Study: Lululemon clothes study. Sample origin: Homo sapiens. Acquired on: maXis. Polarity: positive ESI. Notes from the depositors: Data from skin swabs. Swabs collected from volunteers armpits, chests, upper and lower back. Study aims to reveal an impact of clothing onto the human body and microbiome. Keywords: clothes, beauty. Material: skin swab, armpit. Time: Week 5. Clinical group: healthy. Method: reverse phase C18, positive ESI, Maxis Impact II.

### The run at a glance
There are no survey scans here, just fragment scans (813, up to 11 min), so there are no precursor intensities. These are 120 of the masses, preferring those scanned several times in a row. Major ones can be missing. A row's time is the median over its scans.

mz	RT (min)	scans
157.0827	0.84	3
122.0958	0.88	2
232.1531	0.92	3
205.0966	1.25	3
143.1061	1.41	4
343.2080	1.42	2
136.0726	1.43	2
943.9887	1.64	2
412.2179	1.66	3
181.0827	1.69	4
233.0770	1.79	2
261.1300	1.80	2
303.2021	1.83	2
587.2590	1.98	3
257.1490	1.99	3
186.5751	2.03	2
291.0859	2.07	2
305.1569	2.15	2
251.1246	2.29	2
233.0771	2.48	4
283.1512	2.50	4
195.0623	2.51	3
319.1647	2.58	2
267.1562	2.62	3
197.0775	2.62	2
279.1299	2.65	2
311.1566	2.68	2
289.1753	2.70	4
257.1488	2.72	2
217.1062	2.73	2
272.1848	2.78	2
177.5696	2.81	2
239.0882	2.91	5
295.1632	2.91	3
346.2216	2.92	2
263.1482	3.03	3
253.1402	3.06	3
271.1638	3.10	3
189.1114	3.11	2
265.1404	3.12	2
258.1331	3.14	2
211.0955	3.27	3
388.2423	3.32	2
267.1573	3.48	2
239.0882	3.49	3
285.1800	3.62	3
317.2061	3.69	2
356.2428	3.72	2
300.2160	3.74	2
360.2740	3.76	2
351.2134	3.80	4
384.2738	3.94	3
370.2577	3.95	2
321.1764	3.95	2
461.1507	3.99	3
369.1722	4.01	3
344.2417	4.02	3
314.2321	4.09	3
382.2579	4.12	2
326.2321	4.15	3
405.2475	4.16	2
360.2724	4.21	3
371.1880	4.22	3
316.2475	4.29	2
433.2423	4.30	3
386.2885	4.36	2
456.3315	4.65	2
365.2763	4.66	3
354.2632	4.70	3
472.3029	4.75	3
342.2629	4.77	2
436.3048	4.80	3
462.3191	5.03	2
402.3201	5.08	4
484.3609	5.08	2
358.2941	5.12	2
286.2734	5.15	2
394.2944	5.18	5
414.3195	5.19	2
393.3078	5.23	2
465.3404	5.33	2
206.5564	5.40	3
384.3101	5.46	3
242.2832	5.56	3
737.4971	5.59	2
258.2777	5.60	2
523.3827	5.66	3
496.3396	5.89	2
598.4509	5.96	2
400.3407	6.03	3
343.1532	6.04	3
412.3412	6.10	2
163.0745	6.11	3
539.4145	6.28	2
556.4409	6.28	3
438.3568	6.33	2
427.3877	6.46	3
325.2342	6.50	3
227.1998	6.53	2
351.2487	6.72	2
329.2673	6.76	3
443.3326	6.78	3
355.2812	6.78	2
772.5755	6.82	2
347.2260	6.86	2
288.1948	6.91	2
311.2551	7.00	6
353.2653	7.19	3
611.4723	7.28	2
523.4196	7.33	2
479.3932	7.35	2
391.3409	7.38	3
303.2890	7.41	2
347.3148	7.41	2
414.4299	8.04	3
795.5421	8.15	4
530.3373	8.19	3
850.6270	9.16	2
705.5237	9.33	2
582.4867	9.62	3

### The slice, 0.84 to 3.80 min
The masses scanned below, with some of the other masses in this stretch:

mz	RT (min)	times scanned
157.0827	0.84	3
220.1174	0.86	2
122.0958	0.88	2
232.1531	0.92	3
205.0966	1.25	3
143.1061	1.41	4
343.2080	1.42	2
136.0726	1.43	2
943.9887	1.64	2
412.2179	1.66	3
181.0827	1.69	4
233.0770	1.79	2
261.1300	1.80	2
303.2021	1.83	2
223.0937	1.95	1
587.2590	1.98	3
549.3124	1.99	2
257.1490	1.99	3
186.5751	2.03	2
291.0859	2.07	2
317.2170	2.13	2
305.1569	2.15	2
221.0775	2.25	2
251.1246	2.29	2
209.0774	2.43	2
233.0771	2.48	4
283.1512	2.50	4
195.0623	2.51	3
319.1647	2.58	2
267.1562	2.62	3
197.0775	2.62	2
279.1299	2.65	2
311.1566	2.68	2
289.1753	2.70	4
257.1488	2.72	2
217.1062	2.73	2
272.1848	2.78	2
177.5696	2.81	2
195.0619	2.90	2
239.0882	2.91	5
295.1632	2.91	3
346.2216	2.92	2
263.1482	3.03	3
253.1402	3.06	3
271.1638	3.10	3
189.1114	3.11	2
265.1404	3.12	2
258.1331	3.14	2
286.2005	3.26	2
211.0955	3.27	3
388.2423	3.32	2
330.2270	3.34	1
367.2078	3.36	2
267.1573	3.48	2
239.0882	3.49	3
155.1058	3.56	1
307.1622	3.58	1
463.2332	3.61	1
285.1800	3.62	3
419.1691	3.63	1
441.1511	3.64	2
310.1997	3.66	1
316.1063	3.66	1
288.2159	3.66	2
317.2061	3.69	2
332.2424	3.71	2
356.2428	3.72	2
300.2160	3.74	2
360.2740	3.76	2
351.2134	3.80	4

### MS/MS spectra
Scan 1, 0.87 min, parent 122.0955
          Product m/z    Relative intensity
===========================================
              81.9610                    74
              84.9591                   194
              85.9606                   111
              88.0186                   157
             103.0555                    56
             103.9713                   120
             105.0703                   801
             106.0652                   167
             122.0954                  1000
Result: Likely formula C8H11N ([M+H]+, ion C8H12N+). Confidence 0.98.
Chance of each structure for C8H11N [M+H]+:
- Phenethylamine, NCCc1ccccc1 34%
- Phenylethylamine, CC(N)c1ccccc1 5%
- 2-methyl-6-methylidenecyclohexa-2,4-dien-1-amine, C=C1C=CC=C(C)C1N 4%
- other 57%
Peak formulas, by exact mass:
- 105.0703 = C8H9+
- 106.0652 = C7H8N+
- 122.0954 = C8H12N+ precursor

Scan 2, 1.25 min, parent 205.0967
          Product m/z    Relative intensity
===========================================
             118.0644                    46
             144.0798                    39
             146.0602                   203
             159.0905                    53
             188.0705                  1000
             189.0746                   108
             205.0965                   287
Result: [M+H]+, C11H12N2O2, NC(Cc1c[nH]c2ccccc12)C(=O)O, Tryptophan [level 2] Ambiguous: O=C(O)CNCc1c[nH]c2ccccc12 fits too. Class: Organoheterocyclic compounds / Indoles and derivatives.
Peak formulas, by exact mass:
- 118.0644 = C8H8N+
- 144.0798 = C10H10N+
- 146.0602 = C9H8NO+
- 159.0905 = C10H11N2+
- 188.0705 = C11H10NO2+
- 205.0965 = C11H13N2O2+ precursor

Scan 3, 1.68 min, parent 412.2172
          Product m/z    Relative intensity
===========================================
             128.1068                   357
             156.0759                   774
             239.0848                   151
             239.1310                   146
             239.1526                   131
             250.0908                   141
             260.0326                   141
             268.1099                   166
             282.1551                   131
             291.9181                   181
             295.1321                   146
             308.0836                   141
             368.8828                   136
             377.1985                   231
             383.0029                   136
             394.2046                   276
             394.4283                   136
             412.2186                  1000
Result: Level 4: C24H27F2N3O | [M+H]+.
Peak formulas, by exact mass:
- 128.1068 = C7H14NO+
- 239.0848 = C16H12FO+
- 239.1526 = C16H19N2+
- 295.1321 = C20H17F2+
- 377.1985 = C24H26FN2O+
- 394.2046 = C24H26F2N3+
- 412.2186 = C24H28F2N3O+ precursor

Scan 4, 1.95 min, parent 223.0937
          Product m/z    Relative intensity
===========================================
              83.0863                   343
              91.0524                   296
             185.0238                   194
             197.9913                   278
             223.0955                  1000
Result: Composition C10H16NaO4+; not identified further. Confidence 0.93.
Peak formulas, by exact mass:
- 83.0863 = C6H11+
- 223.0955 = C10H16NaO4+ precursor

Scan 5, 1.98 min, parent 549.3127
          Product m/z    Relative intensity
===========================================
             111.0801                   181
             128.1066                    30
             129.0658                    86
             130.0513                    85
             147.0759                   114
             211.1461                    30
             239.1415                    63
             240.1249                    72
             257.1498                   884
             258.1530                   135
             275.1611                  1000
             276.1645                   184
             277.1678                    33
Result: Composition C24H45N4O10+; not identified further. Confidence 0.96. Likely class: Carboxylic acids and derivatives.
Peak formulas, by exact mass:
- 111.0801 = C7H11O+
- 129.0658 = C5H9N2O2+
- 130.0513 = C5H8NO3+
- 147.0759 = C5H11N2O3+
- 240.1249 = C12H18NO4+
- 257.1498 = C12H21N2O4+

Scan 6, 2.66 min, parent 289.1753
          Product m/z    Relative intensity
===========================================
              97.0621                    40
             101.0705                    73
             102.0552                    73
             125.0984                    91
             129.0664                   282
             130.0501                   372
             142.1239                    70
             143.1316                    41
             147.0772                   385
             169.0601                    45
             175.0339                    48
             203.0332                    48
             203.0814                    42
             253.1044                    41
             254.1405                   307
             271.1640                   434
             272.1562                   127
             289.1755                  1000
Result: Likely formula C13H24N2O5 ([M+H]+, ion C13H25N2O5+). Confidence 0.94. Likely class: Carboxylic acids and derivatives.
Chance of each structure for C13H24N2O5 [M+H]+:
- 5-amino-2-(3-hydroxyoctanoylamino)-5-oxopentanoic acid, CCCCCC(O)CC(=O)NC(CCC(N)=O)C(=O)O (in silico) 18%
- CCCCC(C)(O)CC(=O)NC(CCC(N)=O)C(=O)O 6%
- other 76%
Peak formulas, by exact mass:
- 101.0705 = C4H9N2O+
- 102.0552 = C4H8NO2+
- 129.0664 = C5H9N2O2+
- 130.0501 = C5H8NO3+
- 142.1239 = C8H16NO+
- 147.0772 = C5H11N2O3+
- 175.0339 = C5H7N2O5+
- 254.1405 = C13H20NO4+
- 271.1640 = C13H23N2O4+
- 289.1755 = C13H25N2O5+ precursor

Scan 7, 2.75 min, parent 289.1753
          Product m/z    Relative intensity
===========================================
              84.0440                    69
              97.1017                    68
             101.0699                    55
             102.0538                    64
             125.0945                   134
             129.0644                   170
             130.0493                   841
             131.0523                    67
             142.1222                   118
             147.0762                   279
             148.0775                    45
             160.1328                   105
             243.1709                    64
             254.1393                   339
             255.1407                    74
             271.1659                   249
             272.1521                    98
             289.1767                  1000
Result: Likely formula C13H24N2O5 ([M+H]+, ion C13H25N2O5+). Confidence 0.98. Likely class: Carboxylic acids and derivatives.
Chance of each structure for C13H24N2O5 [M+H]+:
- 5-amino-2-(3-hydroxyoctanoylamino)-5-oxopentanoic acid, CCCCCC(O)CC(=O)NC(CCC(N)=O)C(=O)O (in silico) 18%
- CCCCC(C)(O)CC(=O)NC(CCC(N)=O)C(=O)O 6%
- other 76%
Peak formulas, by exact mass:
- 84.0440 = C4H6NO+
- 97.1017 = C7H13+
- 101.0699 = C4H9N2O+
- 102.0538 = C4H8NO2+
- 125.0945 = C8H13O+
- 129.0644 = C5H9N2O2+
- 130.0493 = C5H8NO3+
- 142.1222 = C8H16NO+
- 147.0762 = C5H11N2O3+
- 160.1328 = C8H18NO2+
- 243.1709 = C12H23N2O3+
- 254.1393 = C13H20NO4+
- 271.1659 = C13H23N2O4+
- 272.1521 = C13H22NO5+
- 289.1767 = C13H25N2O5+ precursor

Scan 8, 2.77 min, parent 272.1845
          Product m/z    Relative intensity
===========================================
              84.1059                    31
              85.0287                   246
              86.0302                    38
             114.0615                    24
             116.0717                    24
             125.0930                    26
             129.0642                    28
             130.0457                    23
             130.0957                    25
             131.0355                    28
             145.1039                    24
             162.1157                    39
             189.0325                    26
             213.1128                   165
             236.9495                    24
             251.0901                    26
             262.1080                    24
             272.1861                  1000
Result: Lipid: CAR 7:1 (C14H25NO4, [M+H]+).
Peak formulas, by exact mass:
- 85.0287 = C4H5O2+
- 116.0717 = C5H10NO2+
- 131.0355 = C5H7O4+
- 213.1128 = C11H17O4+
- 272.1861 = C14H26NO4+ precursor

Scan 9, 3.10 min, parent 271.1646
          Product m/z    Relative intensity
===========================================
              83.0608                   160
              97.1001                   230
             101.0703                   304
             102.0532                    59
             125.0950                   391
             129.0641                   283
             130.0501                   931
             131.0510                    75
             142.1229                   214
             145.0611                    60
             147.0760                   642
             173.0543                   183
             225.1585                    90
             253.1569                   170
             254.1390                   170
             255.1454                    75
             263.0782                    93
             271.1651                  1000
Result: Composition C13H23N2O4+; not identified further. Confidence 1.00. Likely class: Carboxylic acids and derivatives.
Peak formulas, by exact mass:
- 83.0608 = C4H7N2+
- 97.1001 = C7H13+
- 101.0703 = C4H9N2O+
- 102.0532 = C4H8NO2+
- 125.0950 = C8H13O+
- 129.0641 = C5H9N2O2+
- 130.0501 = C5H8NO3+
- 142.1229 = C8H16NO+
- 145.0611 = C5H9N2O3+
- 147.0760 = C5H11N2O3+
- 173.0543 = C6H9N2O4+
- 225.1585 = C12H21N2O2+
- 253.1569 = C13H21N2O3+
- 254.1390 = C13H20NO4+
- 271.1651 = C13H23N2O4+ precursor

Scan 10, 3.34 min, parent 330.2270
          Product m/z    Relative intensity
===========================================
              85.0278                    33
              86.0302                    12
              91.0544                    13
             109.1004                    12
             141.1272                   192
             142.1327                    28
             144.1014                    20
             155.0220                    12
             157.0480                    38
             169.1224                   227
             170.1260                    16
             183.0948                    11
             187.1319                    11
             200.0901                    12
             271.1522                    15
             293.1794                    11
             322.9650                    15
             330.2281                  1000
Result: Composition C17H32NO5+; not identified further. Confidence 0.95. Likely class: Fatty Acyls.
Peak formulas, by exact mass:
- 85.0278 = C4H5O2+
- 91.0544 = C7H7+
- 109.1004 = C8H13+
- 141.1272 = C9H17O+
- 144.1014 = C7H14NO2+
- 157.0480 = C7H9O4+
- 169.1224 = C10H17O2+
- 187.1319 = C10H19O3+
- 200.0901 = C9H14NO4+
- 271.1522 = C14H23O5+
- 330.2281 = C17H32NO5+ precursor

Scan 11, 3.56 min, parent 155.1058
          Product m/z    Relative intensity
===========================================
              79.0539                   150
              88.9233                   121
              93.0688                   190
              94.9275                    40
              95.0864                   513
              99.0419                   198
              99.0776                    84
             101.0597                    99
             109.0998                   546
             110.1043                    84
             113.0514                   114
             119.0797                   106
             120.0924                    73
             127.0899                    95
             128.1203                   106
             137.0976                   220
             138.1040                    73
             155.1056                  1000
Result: Likely formula C9H14O2 ([M+H]+, ion C9H15O2+). Confidence 0.87.
Chance of each structure for C9H14O2 [M+H]+:
- 5-pentyl-3H-furan-2-one, CCCCCC1=CCC(=O)O1 25%
- (2-Hydroxymethyl-cyclohexyl)-acetic acid lactone, O=C1CC2CCCCC2CO1 4%
- other 71%
Peak formulas, by exact mass:
- 79.0539 = C6H7+
- 93.0688 = C7H9+
- 95.0864 = C7H11+
- 101.0597 = C5H9O2+
- 109.0998 = C8H13+
- 137.0976 = C9H13O+
- 155.1056 = C9H15O2+ precursor

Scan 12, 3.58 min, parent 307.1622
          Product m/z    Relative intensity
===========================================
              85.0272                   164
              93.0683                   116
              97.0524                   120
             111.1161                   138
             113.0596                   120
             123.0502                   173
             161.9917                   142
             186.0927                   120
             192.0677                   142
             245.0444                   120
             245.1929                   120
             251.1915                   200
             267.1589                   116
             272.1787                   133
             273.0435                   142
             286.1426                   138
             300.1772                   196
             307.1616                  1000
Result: Composition C14H24N2NaO4+; not identified further. This ion alone may not settle the call.

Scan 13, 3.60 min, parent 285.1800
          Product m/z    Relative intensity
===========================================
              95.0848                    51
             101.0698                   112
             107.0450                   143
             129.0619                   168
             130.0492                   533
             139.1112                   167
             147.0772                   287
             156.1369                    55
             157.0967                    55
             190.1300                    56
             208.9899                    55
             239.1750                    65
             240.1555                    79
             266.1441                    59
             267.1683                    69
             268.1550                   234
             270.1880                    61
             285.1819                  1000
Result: A weak lead: FA 9:1 amide of glutamine, C14H24N2O4, [M+H]+. Confidence 0.55.
Peak formulas, by exact mass:
- 95.0848 = C7H11+
- 101.0698 = C4H9N2O+
- 107.0450 = C2H7N2O3+
- 130.0492 = C5H8NO3+
- 139.1112 = C9H15O+
- 147.0772 = C5H11N2O3+
- 156.1369 = C9H18NO+
- 157.0967 = C7H13N2O2+
- 239.1750 = C13H23N2O2+
- 267.1683 = C14H23N2O3+
- 268.1550 = C14H22NO4+
- 285.1819 = C14H25N2O4+ precursor

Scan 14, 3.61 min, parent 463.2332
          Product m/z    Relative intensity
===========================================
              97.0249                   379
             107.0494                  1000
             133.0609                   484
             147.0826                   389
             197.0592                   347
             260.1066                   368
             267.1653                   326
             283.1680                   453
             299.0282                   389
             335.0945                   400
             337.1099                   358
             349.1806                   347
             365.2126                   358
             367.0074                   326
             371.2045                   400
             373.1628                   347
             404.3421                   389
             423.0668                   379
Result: Ion formula probably C25H35O8+. A better scan would help confirm this. Much of the strong signal is not assigned to this ion.

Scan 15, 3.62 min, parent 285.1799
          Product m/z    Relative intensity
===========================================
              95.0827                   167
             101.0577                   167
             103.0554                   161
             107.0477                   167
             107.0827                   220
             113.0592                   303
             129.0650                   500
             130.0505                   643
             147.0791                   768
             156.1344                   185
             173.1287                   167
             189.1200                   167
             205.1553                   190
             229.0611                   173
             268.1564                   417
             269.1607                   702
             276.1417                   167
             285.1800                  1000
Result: Likely formula C14H24N2O4 ([M+H]+, ion C14H25N2O4+). Confidence 0.79. Likely class: Carboxylic acids and derivatives.
Peak formulas, by exact mass:
- 103.0554 = C8H7+
- 107.0477 = C7H7O+
- 107.0827 = C3H11N2O2+
- 113.0592 = C6H9O2+
- 129.0650 = C5H9N2O2+
- 130.0505 = C5H8NO3+
- 147.0791 = C10H11O+
- 173.1287 = C8H17N2O2+
- 205.1553 = C9H21N2O3+
- 268.1564 = C14H22NO4+
- 285.1800 = C14H25N2O4+ precursor

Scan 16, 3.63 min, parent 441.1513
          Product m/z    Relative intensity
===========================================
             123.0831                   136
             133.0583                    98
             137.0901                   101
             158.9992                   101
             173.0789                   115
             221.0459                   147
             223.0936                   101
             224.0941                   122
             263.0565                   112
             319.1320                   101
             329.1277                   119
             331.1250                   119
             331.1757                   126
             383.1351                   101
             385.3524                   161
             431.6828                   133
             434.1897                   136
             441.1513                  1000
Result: Ion formula probably C22H26NaO8+. This ion alone may not settle the call.

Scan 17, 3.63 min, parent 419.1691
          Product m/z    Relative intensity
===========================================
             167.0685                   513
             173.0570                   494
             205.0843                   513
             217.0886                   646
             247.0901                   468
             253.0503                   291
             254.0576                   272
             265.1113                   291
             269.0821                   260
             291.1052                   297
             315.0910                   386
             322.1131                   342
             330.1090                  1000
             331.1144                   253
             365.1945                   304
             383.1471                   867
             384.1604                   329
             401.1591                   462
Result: [M+H]+ of C22H26O8; best candidate, uncertain: syringaresinol, COc1cc(C2OCC3C(c4cc(OC)c(O)c(OC)c4)OCC23)cc(OC)c1O. Confidence 0.57. Likely class: Furanoid lignans.
Chance of each structure for C22H26O8 [M+H]+:
- syringaresinol, COc1cc(C2OCC3C(c4cc(OC)c(O)c(OC)c4)OCC23)cc(OC)c1O 57%
- other 43%
Peak formulas, by exact mass:
- 167.0685 = C9H11O3+
- 205.0843 = C12H13O3+
- 217.0886 = C13H13O3+
- 269.0821 = C16H13O4+
- 383.1471 = C22H23O6+
- 401.1591 = C22H25O7+

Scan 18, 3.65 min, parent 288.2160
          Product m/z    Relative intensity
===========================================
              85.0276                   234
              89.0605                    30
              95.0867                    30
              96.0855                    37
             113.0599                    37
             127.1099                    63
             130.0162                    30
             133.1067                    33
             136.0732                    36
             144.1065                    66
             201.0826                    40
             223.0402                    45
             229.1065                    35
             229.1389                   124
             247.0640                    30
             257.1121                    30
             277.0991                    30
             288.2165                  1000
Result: Composition C15H30NO4+; not identified further.

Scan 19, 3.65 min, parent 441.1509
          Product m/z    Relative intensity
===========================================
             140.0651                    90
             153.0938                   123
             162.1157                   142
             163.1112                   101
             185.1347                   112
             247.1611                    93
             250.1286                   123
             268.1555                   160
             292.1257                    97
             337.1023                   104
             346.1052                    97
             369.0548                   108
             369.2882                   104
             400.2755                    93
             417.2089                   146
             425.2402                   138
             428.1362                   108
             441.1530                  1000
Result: Elutes with scan 17, and together they fit one molecule, C22H26O8, as [M+H]+ there and [M+Na]+ here. So this ion is probably C22H26NaO8+.

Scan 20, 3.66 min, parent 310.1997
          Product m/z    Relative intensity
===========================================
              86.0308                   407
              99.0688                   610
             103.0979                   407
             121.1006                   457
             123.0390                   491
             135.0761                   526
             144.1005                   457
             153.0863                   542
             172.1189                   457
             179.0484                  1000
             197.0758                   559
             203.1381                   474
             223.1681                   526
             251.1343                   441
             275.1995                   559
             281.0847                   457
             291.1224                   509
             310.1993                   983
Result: Ion formula probably C17H28NO4+. A better scan would help confirm this.

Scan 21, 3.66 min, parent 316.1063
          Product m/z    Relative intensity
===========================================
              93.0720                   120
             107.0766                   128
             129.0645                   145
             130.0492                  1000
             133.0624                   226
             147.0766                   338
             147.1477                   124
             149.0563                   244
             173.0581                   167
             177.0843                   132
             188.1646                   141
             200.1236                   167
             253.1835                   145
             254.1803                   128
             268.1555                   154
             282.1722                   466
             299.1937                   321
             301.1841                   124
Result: No formula scored well. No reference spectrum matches.

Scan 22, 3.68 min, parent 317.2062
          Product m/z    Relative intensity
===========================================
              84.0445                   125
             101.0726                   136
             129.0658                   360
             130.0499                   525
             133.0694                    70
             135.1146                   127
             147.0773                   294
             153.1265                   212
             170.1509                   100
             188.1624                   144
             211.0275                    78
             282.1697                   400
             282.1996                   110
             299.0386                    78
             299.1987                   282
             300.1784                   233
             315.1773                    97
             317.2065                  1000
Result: Likely formula C15H28N2O5 ([M+H]+, ion C15H29N2O5+). Confidence 0.94. Likely class: Carboxylic acids and derivatives.
Chance of each structure for C15H28N2O5 [M+H]+:
- 3-hydroxydecanoyl glutamine, CCCCCCCC(O)CC(=O)NC(CCC(N)=O)C(=O)O (in silico) 9%
- NC(=O)CCC(NC(=O)CCCCCCCCCO)C(=O)O (in silico) 4%
- other 87%
Peak formulas, by exact mass:
- 84.0445 = C4H6NO+
- 101.0726 = C4H9N2O+
- 129.0658 = C5H9N2O2+
- 130.0499 = C5H8NO3+
- 135.1146 = C5H15N2O2+
- 147.0773 = C5H11N2O3+
- 153.1265 = C10H17O+
- 188.1624 = C10H22NO2+
- 282.1697 = C15H24NO4+
- 299.1987 = C15H27N2O4+
- 300.1784 = C15H26NO5+
- 317.2065 = C15H29N2O5+ precursor

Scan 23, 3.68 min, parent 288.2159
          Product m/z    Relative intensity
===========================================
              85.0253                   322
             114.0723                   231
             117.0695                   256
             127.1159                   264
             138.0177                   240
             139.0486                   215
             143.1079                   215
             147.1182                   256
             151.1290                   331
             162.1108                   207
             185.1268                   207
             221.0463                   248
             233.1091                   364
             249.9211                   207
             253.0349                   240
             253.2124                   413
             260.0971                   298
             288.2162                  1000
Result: Composition C15H30NO4+; not identified further. A better scan would help confirm this. Much of the strong signal is not assigned to this ion.

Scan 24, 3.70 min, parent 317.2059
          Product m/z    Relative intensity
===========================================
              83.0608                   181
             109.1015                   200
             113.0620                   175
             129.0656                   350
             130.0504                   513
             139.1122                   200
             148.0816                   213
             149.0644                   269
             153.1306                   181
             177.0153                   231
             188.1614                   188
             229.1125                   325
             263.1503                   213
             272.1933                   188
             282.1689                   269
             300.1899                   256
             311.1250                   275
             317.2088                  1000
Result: Composition C15H29N2O5+; not identified further. A better scan would help confirm this. Much of the strong signal is not assigned to this ion.

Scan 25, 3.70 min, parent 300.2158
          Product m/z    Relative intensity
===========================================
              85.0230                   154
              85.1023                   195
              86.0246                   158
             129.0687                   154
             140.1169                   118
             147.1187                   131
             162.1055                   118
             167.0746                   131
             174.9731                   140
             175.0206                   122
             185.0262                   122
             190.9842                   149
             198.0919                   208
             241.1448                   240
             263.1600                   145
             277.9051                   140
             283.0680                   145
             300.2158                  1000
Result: Composition C16H30NO4+; not identified further. A better scan would help confirm this.

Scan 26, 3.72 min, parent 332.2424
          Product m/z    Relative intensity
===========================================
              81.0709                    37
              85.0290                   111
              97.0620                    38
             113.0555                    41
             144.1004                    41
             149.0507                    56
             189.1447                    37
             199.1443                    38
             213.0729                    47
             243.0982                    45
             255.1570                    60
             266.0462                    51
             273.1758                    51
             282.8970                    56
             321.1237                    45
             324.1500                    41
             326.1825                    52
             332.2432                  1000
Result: CAR 10:0;O, C17H33NO5, [M+H]+; acylcarnitine by its class-specific fragments.
Peak formulas, by exact mass:
- 81.0709 = C6H9+
- 85.0290 = C4H5O2+
- 144.1004 = C7H14NO2+
- 255.1570 = C14H23O4+
- 332.2432 = C17H34NO5+ precursor

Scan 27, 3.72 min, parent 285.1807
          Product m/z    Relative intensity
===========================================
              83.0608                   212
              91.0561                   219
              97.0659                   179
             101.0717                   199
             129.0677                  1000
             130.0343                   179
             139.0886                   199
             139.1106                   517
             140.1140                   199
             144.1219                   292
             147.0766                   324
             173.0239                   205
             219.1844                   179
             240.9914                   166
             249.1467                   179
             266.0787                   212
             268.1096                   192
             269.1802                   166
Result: Ion formula probably C14H25N2O4+. Confidence 0.58.
Chance of each structure for C14H24N2O4 [M+H]+:
- 5-amino-2-(3-cyclohexylpropanoylamino)-5-oxopentanoic acid, NC(=O)CCC(NC(=O)CCC1CCCCC1)C(=O)O 9%
- other 91%
Peak formulas, by exact mass:
- 83.0608 = C4H7N2+
- 91.0561 = C7H7+
- 97.0659 = C6H9O+
- 101.0717 = C4H9N2O+
- 129.0677 = C5H9N2O2+
- 139.1106 = C9H15O+
- 147.0766 = C5H11N2O3+

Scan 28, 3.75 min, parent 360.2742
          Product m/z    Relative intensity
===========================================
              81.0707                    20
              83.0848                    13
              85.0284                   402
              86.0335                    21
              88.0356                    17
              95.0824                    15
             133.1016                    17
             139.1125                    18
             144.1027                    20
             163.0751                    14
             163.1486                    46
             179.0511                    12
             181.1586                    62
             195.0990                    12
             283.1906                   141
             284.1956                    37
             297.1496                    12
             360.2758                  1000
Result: acylcarnitine; CAR 12:0;O; C19H37NO5; [M+H]+. The places of the oxygens and of any double bond are not determined.
Peak formulas, by exact mass:
- 81.0707 = C6H9+
- 85.0284 = C4H5O2+
- 133.1016 = C10H13+
- 139.1125 = C9H15O+
- 144.1027 = C7H14NO2+
- 163.1486 = C12H19+
- 181.1586 = C12H21O+
- 283.1906 = C16H27O4+
- 360.2758 = C19H38NO5+ precursor

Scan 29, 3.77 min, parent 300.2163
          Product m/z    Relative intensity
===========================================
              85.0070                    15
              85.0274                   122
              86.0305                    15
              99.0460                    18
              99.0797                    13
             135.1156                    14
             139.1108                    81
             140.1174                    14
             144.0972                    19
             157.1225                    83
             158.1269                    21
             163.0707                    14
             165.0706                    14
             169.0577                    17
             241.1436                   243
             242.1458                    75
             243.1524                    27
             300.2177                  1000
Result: Composition C16H30NO4+; not identified further. Confidence 0.97. Likely class: Fatty Acyls.
Peak formulas, by exact mass:
- 85.0274 = C4H5O2+
- 99.0460 = C5H7O2+
- 99.0797 = C6H11O+
- 135.1156 = C10H15+
- 139.1108 = C9H15O+
- 157.1225 = C9H17O2+
- 241.1436 = C13H21O4+
- 300.2177 = C16H30NO4+ precursor

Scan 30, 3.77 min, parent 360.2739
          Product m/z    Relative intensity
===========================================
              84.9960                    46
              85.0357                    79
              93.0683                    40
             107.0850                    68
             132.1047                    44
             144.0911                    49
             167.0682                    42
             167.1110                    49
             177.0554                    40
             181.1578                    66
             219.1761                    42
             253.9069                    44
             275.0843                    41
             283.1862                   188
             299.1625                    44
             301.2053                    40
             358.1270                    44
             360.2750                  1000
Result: Composition C19H38NO5+; not identified further. A better scan would help confirm this.

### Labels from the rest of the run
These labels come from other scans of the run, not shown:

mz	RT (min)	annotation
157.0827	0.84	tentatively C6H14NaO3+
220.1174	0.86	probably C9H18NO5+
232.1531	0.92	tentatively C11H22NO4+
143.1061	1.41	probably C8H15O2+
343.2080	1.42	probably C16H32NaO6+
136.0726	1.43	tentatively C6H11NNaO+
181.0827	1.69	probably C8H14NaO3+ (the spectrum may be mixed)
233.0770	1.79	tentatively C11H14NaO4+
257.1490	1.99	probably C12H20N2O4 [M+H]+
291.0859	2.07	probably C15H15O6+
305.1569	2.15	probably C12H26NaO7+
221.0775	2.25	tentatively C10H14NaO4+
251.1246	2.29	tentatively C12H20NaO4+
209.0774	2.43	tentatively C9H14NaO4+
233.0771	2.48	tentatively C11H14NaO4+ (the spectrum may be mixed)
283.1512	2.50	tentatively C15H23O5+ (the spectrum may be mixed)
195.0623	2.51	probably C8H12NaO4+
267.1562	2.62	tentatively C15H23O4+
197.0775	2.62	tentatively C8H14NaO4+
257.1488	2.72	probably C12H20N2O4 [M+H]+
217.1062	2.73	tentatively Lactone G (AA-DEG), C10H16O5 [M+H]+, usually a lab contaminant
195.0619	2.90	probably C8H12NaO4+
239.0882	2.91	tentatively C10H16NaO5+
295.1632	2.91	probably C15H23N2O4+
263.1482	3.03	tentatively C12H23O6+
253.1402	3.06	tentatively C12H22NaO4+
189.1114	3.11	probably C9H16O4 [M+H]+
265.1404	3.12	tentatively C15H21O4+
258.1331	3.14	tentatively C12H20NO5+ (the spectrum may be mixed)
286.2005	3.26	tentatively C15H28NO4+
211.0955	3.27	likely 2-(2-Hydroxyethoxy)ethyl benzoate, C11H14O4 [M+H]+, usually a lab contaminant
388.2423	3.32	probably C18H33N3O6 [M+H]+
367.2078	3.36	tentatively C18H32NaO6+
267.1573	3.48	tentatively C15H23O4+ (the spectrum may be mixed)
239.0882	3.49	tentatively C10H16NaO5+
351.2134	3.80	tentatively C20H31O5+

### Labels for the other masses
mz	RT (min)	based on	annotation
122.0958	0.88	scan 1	probably C8H11N [M+H]+
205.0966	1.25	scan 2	putatively Tryptophan or an isomer, C11H12N2O2 [M+H]+
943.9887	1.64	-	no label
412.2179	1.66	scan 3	probably C24H27F2N3O [M+H]+
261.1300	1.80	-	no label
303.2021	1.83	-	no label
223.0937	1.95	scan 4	C10H16NaO4+
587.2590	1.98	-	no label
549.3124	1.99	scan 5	C24H45N4O10+
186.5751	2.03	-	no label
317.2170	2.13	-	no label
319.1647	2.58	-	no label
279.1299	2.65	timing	probably [M+Na]+ of the molecule that gives 257.1488 (C12H20N2O4)
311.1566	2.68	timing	probably [M+Na]+ of the molecule that gives 289.1753 (C13H24N2O5)
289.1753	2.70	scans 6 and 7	probably C13H24N2O5 [M+H]+
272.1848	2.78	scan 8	CAR 7:1, C14H25NO4 [M+H]+
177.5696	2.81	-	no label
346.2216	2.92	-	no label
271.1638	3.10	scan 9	C13H23N2O4+
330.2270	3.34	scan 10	C17H32NO5+
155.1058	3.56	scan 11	probably C9H14O2 [M+H]+
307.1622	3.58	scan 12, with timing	probably [M+Na]+ of the molecule that gives 285.1800 (tentatively FA 9:1 amide of glutamine)
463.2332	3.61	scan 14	tentatively C25H35O8+ (the spectrum may be mixed)
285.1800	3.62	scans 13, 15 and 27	tentatively FA 9:1 amide of glutamine, C14H24N2O4 [M+H]+
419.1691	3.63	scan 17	tentatively syringaresinol, C22H26O8 [M+H]+
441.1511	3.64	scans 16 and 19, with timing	probably [M+Na]+ of the molecule that gives 419.1691 (tentatively syringaresinol)
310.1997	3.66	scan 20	tentatively C17H28NO4+
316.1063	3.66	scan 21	no label
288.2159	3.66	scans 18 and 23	probably C15H30NO4+
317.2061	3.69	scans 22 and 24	probably C15H28N2O5 [M+H]+
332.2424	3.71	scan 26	CAR 10:0;O, C17H33NO5 [M+H]+
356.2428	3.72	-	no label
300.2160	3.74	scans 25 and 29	probably C16H30NO4+
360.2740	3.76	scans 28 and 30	CAR 12:0;O, C19H37NO5 [M+H]+

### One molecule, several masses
- At 2.70 min, 2 masses probably come from one molecule, C13H24N2O5: 289.1753 [M+H]+ and 311.1566 [M+Na]+.
- At 2.72 min, 2 masses probably come from one molecule, C12H20N2O4: 257.1488 [M+H]+ and 279.1299 [M+Na]+.
- At 3.62 min, 2 masses probably come from one molecule, tentatively FA 9:1 amide of glutamine (C14H24N2O4): 285.1800 [M+H]+ and 307.1622 [M+Na]+.
- At 3.63 min, 2 masses probably come from one molecule, tentatively syringaresinol (C22H26O8): 419.1691 [M+H]+ and 441.1511 [M+Na]+.